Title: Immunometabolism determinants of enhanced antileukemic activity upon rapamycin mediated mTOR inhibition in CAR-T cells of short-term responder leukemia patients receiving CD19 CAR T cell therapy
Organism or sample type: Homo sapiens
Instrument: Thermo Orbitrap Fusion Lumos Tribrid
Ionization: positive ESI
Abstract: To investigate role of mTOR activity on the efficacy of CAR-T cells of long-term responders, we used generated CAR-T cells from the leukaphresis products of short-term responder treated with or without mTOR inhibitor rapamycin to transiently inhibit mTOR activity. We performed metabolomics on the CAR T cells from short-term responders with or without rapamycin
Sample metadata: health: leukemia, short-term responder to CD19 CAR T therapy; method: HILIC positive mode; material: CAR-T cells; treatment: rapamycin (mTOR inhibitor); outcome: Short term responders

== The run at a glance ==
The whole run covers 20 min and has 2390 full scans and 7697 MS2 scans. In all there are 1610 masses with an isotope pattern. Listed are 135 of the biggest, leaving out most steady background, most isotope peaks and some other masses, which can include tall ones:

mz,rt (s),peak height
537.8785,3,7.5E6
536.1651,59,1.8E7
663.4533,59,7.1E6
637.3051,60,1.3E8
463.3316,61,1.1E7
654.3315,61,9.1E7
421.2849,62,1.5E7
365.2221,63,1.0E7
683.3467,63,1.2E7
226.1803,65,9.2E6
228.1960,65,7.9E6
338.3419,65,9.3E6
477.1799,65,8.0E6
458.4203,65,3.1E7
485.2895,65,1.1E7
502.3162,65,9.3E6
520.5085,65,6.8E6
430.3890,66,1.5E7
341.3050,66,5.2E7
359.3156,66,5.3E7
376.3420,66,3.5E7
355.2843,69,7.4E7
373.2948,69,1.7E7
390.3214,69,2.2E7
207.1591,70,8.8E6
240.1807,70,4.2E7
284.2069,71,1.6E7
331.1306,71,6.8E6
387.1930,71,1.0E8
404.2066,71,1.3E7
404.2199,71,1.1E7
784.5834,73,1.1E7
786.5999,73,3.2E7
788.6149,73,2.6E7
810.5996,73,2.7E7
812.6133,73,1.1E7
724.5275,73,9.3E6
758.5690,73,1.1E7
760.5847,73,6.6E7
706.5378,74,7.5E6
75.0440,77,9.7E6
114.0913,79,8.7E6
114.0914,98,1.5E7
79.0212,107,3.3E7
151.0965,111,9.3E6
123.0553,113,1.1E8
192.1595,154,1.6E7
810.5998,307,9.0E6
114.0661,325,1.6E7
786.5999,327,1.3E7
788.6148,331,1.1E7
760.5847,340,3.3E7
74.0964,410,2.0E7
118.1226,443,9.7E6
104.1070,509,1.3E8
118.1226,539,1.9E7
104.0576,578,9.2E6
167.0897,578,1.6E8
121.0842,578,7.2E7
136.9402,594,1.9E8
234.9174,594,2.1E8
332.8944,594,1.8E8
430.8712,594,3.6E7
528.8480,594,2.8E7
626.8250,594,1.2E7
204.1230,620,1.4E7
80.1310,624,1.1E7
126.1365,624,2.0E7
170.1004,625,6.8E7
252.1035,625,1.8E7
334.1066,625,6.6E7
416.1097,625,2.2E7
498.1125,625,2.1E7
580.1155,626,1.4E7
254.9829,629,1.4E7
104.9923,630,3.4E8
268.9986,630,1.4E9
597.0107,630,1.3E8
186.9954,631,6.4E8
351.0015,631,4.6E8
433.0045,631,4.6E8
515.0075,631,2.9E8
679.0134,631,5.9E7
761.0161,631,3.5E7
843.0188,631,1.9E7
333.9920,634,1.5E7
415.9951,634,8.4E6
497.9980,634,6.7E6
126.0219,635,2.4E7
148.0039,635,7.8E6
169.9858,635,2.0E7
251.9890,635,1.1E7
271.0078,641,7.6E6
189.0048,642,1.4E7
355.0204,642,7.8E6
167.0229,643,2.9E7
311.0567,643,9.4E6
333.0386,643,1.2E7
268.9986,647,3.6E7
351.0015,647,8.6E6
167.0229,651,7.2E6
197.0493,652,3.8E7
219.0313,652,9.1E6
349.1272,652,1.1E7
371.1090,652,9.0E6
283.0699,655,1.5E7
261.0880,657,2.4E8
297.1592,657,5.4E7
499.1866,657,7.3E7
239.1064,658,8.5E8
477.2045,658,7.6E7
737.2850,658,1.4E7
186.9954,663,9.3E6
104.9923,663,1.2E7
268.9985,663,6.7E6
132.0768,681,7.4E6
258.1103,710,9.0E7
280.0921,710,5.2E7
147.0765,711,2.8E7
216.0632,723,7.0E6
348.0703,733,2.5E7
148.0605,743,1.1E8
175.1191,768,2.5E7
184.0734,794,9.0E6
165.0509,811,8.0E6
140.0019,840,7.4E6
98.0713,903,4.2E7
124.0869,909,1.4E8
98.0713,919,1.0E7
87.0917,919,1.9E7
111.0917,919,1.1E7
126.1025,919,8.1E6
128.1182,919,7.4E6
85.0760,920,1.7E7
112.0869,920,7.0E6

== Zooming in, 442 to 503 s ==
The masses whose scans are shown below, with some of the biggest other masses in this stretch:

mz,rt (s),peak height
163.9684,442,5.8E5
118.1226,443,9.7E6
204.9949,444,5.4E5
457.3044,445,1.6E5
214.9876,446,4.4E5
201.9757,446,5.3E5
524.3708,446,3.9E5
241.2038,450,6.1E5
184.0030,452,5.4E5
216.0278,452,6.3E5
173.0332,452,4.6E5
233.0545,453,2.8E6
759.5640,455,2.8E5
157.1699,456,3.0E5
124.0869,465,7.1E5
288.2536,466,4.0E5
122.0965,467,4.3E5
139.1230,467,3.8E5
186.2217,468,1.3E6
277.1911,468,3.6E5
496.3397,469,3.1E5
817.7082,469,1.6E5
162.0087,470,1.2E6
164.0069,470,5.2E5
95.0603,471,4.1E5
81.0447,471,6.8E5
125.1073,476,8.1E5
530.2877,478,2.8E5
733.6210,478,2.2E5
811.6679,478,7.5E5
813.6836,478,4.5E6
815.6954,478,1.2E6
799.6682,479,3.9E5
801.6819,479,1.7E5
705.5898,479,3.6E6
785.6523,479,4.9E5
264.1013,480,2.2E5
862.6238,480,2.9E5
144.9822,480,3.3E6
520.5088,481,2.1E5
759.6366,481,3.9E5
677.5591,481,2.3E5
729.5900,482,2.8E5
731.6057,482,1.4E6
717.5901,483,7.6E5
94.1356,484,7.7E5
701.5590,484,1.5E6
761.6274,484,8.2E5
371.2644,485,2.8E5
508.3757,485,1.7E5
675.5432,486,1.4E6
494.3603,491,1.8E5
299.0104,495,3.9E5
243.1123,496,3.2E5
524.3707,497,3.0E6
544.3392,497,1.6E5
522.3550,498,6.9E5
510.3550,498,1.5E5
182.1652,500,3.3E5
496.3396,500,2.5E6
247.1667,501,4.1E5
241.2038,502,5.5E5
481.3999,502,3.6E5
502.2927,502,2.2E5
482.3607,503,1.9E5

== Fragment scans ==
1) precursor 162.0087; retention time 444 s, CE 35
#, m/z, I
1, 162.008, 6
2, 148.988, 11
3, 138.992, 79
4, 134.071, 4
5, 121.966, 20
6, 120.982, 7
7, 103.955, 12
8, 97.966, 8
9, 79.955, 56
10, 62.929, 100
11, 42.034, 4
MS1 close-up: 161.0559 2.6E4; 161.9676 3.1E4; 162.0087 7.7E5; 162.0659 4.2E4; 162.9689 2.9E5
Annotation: Likely inorganic or metal-containing ion.

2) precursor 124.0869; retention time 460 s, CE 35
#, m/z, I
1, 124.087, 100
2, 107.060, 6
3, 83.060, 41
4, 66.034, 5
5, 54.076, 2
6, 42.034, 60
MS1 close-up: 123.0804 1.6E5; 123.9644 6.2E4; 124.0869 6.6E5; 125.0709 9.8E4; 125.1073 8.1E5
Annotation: The ion is C6H10N3+.
Peak formulas, by exact mass: 124.087 precursor | 107.060 C6H7N2+ loss of NH3 | 83.060 C4H7N2+ loss of C2H3N | 66.034 C4H4N+ loss of C2H6N2 | 42.034 C2H4N+ loss of C4H6N2

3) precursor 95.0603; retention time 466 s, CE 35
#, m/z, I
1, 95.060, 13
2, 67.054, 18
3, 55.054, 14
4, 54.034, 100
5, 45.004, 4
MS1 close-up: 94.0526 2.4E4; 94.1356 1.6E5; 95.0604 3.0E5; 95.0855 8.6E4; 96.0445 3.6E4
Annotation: The ion is C5H7N2+. Possibly formed in the source.
Peak formulas, by exact mass: 95.060 precursor | 55.054 C4H7+ loss of CN2 | 54.034 C3H4N+ loss of C2H3N

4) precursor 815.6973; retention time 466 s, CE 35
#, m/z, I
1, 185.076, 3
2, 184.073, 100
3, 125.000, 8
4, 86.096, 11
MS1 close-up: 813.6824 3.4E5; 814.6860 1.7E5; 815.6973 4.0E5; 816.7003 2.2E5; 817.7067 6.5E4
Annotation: Lipid: SM 42:1;O2 (C47H95N2O6P, [M+H]+).
Peak formulas, by exact mass: 184.073 C5H15NO4P+ | 125.000 C2H6O4P+ | 86.096 C5H12N+

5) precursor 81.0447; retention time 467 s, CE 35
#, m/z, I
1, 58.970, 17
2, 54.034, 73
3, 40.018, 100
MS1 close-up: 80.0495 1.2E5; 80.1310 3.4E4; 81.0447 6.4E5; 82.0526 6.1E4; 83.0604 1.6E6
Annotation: The ion is C4H5N2+.
Peak formulas, by exact mass: 54.034 C3H4N+ loss of HCN | 40.018 C2H2N+ loss of C2H3N

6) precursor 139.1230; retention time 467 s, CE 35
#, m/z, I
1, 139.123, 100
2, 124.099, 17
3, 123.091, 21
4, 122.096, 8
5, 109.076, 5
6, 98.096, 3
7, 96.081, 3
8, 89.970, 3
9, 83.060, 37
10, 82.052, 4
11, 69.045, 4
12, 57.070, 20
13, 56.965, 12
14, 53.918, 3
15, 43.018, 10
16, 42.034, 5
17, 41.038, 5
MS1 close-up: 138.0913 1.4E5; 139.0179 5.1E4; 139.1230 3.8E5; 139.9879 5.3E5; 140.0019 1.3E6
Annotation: The ion is C8H15N2+.
Peak formulas, by exact mass: 139.123 precursor | 123.091 C7H11N2+ loss of CH4 | 122.096 C8H12N+ loss of NH3 | 109.076 C6H9N2+ loss of C2H6 | 98.096 C6H12N+ loss of C2H3N | 96.081 C6H10N+ loss of C2H5N | 83.060 C4H7N2+ loss of C4H8 | 69.045 C3H5N2+ loss of C5H10 | 57.070 C4H9+ loss of C4H6N2 | 42.034 C2H4N+ loss of C6H11N | 41.038 C3H5+ loss of C5H10N2

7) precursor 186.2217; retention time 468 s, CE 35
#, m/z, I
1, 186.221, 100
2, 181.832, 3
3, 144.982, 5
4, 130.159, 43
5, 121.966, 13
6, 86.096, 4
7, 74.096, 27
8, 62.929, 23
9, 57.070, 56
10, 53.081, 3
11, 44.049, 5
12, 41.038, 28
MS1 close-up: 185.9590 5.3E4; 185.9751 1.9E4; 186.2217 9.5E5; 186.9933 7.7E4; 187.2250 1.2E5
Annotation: The ion is C12H28N+. Likely class: Organonitrogen compounds.
Peak formulas, by exact mass: 186.221 precursor | 130.159 C8H20N+ loss of C4H8 | 86.096 C5H12N+ loss of C7H16 | 74.096 C4H12N+ loss of C8H16 | 57.070 C4H9+ loss of C8H19N | 44.049 C2H6N+ loss of C10H22 | 41.038 C3H5+

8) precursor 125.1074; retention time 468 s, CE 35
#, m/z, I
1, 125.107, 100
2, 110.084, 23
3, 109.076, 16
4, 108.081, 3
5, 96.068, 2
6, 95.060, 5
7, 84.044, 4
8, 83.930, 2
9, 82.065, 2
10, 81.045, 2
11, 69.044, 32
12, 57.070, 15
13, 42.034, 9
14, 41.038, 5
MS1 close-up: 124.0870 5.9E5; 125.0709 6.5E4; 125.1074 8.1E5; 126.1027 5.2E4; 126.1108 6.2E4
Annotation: The ion is C7H13N2+. Likely class: Azoles.
Peak formulas, by exact mass: 125.107 precursor | 109.076 C6H9N2+ loss of CH4 | 108.081 C7H10N+ loss of NH3 | 95.060 C5H7N2+ loss of C2H6 | 82.065 C5H8N+ loss of C2H5N | 81.045 C4H5N2+ loss of C3H8 | 69.044 C3H5N2+ loss of C4H8 | 57.070 C4H9+ loss of C3H4N2 | 42.034 C2H4N+ loss of C5H9N | 41.038 C3H5+ loss of C4H8N2

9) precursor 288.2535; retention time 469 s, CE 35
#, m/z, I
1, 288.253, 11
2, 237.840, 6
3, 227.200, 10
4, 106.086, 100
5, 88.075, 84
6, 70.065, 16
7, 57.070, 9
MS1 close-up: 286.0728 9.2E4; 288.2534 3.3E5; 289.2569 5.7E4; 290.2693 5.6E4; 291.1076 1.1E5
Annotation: C16H33NO3, seen as [M+H]+. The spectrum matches Lauryl diethanolamide, CCCCCCCCCCCC(=O)N(CCO)CCO (MSI level 2). The spectrum does not place double bonds or branches. Class: Lipids and lipid-like molecules > Fatty Acyls.
Peak formulas, by exact mass: 288.253 precursor | 227.200 C14H27O2+ loss of C2H7NO | 106.086 C4H12NO2+ loss of C12H22O | 88.075 C4H10NO+ | 70.065 C4H8N+ | 57.070 C4H9+

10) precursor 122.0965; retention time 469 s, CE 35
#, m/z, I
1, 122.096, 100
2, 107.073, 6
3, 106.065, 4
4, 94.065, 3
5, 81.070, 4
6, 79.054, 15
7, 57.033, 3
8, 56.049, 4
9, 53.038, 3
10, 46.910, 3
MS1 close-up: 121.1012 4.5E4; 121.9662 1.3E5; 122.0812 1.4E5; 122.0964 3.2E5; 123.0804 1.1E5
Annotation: The ion is C8H12N+. Likely class: Pyridines and derivatives.
Peak formulas, by exact mass: 122.096 precursor | 107.073 C7H9N+• | 106.065 C7H8N+ loss of CH4 | 94.065 C6H8N+ loss of C2H4 | 81.070 C6H9+ loss of C2H3N | 79.054 C6H7+ loss of C2H5N | 56.049 C3H6N+ loss of C5H6 | 53.038 C4H5+ loss of C4H7N

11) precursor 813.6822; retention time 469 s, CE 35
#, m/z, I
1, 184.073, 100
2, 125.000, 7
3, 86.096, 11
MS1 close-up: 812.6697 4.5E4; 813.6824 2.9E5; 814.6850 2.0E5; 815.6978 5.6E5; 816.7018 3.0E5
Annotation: sphingomyelin; SM 42:2;O2; C47H93N2O6P; [M+H]+. Only the total of carbons and double bonds is known.
Peak formulas, by exact mass: 184.073 C5H15NO4P+ | 125.000 C2H6O4P+ | 86.096 C5H12N+

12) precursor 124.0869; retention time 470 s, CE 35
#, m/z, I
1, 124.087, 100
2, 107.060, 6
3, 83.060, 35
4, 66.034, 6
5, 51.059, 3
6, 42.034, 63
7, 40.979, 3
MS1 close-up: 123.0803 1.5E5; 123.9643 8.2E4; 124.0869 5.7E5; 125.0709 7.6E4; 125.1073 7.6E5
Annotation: The ion is C6H10N3+.
Peak formulas, by exact mass: 124.087 precursor | 107.060 C6H7N2+ loss of NH3 | 83.060 C4H7N2+ loss of C2H3N | 66.034 C4H4N+ loss of C2H6N2 | 42.034 C2H4N+ loss of C4H6N2

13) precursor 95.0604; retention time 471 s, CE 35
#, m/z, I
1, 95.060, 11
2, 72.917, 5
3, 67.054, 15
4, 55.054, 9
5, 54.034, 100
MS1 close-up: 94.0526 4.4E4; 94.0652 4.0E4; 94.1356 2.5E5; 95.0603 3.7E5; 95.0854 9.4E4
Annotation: The ion is C5H7N2+. Possibly formed in the source.
Peak formulas, by exact mass: 95.060 precursor | 55.054 C4H7+ loss of CN2 | 54.034 C3H4N+ loss of C2H3N

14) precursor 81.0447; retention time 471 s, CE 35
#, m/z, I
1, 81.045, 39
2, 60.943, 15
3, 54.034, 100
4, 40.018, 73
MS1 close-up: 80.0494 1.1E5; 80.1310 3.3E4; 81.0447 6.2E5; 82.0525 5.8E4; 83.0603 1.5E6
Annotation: The ion is C4H5N2+.
Peak formulas, by exact mass: 81.045 precursor | 54.034 C3H4N+ loss of HCN | 40.018 C2H2N+ loss of C2H3N

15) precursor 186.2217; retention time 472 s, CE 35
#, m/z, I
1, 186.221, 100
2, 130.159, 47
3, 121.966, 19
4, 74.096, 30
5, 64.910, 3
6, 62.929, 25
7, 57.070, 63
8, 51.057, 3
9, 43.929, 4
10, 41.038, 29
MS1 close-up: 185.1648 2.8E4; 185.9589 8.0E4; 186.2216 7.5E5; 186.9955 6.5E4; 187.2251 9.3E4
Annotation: The ion is C12H28N+. Likely class: Organonitrogen compounds.
Peak formulas, by exact mass: 186.221 precursor | 130.159 C8H20N+ loss of C4H8 | 74.096 C4H12N+ loss of C8H16 | 57.070 C4H9+ loss of C8H19N | 41.038 C3H5+

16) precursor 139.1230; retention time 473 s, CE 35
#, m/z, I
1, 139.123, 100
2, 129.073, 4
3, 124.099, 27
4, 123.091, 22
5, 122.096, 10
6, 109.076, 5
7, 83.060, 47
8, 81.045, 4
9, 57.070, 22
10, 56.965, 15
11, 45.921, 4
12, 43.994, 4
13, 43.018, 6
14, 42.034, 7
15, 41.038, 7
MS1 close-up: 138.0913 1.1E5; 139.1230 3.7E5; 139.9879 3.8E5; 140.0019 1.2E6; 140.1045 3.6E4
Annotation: The ion is C8H15N2+.
Peak formulas, by exact mass: 139.123 precursor | 123.091 C7H11N2+ loss of CH4 | 122.096 C8H12N+ loss of NH3 | 109.076 C6H9N2+ loss of C2H6 | 83.060 C4H7N2+ loss of C4H8 | 81.045 C4H5N2+ loss of C4H10 | 57.070 C4H9+ loss of C4H6N2 | 42.034 C2H4N+ loss of C6H11N | 41.038 C3H5+ loss of C5H10N2

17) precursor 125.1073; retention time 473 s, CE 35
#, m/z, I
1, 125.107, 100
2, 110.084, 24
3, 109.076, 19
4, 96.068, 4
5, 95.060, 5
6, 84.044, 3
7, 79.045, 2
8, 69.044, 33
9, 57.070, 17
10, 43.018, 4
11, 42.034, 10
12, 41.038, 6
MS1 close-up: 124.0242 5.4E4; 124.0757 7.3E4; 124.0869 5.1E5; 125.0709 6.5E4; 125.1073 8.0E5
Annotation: The ion is C7H13N2+. Likely class: Azoles.
Peak formulas, by exact mass: 125.107 precursor | 109.076 C6H9N2+ loss of CH4 | 95.060 C5H7N2+ loss of C2H6 | 69.044 C3H5N2+ loss of C4H8 | 57.070 C4H9+ loss of C3H4N2 | 42.034 C2H4N+ loss of C5H9N | 41.038 C3H5+ loss of C4H8N2

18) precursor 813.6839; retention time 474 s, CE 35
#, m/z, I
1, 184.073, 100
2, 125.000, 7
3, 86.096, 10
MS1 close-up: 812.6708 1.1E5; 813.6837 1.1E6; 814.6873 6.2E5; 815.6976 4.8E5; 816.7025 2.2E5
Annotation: Fragments are those of a sphingomyelin. Mass fits SM 42:2;O2, C47H93N2O6P, as [M+H]+. Sum composition; the individual chains are not resolved.
Peak formulas, by exact mass: 184.073 C5H15NO4P+ | 125.000 C2H6O4P+ | 86.096 C5H12N+

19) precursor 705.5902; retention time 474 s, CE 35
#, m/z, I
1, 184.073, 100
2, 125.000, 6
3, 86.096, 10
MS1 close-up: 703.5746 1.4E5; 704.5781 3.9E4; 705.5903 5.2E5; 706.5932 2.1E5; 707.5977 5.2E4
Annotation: sphingomyelin; SM 34:0;O2; C39H81N2O6P; [M+H]+. Sum composition; the individual chains are not resolved.
Peak formulas, by exact mass: 184.073 C5H15NO4P+ | 125.000 C2H6O4P+ | 86.096 C5H12N+

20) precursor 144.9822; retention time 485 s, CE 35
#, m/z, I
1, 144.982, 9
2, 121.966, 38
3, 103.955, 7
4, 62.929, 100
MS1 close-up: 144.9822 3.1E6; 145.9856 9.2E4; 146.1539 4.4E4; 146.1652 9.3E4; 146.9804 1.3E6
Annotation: Likely inorganic or metal-containing ion.

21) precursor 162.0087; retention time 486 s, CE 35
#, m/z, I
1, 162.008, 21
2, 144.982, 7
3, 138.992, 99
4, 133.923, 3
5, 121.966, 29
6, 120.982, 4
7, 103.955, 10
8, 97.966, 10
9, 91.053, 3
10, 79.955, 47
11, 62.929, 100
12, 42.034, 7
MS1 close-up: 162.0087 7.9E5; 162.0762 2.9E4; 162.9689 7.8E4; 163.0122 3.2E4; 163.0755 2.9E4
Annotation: Likely inorganic or metal-containing ion.

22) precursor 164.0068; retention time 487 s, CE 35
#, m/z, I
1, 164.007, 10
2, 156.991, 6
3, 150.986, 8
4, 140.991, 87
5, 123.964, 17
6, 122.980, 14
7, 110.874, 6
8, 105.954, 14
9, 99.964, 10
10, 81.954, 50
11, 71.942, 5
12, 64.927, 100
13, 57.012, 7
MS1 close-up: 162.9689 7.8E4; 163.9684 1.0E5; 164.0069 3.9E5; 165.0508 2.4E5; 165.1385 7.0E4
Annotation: Likely inorganic or metal-containing ion.

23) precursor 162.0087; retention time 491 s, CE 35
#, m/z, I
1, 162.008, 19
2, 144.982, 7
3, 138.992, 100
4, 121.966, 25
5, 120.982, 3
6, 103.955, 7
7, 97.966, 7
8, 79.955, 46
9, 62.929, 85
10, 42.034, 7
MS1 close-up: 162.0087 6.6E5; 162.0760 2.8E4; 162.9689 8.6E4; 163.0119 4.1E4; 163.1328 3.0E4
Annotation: Likely inorganic or metal-containing ion.

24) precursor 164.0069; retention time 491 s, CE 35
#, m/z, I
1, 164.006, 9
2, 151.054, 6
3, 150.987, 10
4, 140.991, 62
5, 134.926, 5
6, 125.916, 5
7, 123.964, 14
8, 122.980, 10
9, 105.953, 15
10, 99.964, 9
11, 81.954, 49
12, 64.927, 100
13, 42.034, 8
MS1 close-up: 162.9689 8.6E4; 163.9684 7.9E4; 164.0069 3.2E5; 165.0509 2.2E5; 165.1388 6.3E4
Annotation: Likely inorganic or metal-containing ion.

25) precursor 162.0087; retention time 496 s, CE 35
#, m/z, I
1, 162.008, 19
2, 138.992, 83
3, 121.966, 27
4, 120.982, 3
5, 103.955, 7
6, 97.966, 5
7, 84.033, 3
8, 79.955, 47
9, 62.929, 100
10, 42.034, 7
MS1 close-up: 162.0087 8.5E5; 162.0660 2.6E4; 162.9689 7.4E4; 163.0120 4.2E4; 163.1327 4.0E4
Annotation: Likely inorganic or metal-containing ion.

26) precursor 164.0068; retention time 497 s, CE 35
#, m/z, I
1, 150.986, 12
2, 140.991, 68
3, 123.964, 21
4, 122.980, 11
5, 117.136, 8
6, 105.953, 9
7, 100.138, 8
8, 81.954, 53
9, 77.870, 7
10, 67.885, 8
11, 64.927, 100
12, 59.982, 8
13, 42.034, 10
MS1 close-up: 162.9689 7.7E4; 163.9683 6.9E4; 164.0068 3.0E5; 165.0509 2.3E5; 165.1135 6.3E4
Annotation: Likely inorganic or metal-containing ion.

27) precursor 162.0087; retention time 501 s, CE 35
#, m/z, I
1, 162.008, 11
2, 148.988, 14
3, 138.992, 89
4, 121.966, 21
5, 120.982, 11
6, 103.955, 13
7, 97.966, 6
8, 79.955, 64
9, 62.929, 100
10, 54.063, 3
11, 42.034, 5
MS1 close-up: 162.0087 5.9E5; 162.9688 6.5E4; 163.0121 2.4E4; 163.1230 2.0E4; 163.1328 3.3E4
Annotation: Likely inorganic or metal-containing ion.

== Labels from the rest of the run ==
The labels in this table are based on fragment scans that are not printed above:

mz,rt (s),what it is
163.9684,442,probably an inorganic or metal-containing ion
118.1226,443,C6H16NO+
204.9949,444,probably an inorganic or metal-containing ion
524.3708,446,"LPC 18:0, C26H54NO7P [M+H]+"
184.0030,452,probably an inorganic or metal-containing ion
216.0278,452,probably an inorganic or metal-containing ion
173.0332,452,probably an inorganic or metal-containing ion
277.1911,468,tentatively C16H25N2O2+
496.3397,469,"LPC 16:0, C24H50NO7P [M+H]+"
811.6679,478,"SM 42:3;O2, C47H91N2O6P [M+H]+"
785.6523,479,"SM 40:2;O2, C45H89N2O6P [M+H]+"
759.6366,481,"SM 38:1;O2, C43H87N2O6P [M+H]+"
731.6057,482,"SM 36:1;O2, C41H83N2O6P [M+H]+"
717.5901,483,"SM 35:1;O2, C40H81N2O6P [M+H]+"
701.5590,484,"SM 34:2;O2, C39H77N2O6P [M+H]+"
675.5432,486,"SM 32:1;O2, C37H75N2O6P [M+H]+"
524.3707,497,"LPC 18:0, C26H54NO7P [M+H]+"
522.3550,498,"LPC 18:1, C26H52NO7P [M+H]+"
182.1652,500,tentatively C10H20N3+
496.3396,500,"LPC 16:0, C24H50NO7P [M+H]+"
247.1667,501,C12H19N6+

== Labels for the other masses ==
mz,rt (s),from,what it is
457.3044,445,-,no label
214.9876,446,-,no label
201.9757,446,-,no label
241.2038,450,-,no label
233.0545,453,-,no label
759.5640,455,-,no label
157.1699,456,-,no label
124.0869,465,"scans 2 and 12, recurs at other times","C6H10N3+ (perhaps background, or a peak's tail)"
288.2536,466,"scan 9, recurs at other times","putatively Lauryl diethanolamide or an isomer, C16H33NO3 [M+H]+, usually a lab contaminant (perhaps background, or a peak's tail)"
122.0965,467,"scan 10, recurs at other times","C8H12N+ (perhaps background, or a peak's tail)"
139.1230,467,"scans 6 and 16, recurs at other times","C8H15N2+ (perhaps background, or a peak's tail)"
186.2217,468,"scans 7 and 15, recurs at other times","C12H28N+ (perhaps background, or a peak's tail)"
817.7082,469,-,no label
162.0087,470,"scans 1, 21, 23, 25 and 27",probably an inorganic or metal-containing ion
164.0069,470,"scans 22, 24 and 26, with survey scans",probably an isotope peak of 162.0087
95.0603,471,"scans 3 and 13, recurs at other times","C5H7N2+ (perhaps background, or a peak's tail)"
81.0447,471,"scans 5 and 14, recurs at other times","C4H5N2+ (perhaps background, or a peak's tail)"
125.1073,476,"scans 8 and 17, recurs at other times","C7H13N2+ (perhaps background, or a peak's tail)"
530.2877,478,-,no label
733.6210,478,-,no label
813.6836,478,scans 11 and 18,"SM 42:2;O2, C47H93N2O6P [M+H]+"
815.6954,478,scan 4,"SM 42:1;O2, C47H95N2O6P [M+H]+"
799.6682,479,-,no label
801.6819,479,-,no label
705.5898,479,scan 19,"SM 34:0;O2, C39H81N2O6P [M+H]+"
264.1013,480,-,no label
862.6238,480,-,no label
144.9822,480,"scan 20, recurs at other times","probably an inorganic or metal-containing ion (perhaps background, or a peak's tail)"
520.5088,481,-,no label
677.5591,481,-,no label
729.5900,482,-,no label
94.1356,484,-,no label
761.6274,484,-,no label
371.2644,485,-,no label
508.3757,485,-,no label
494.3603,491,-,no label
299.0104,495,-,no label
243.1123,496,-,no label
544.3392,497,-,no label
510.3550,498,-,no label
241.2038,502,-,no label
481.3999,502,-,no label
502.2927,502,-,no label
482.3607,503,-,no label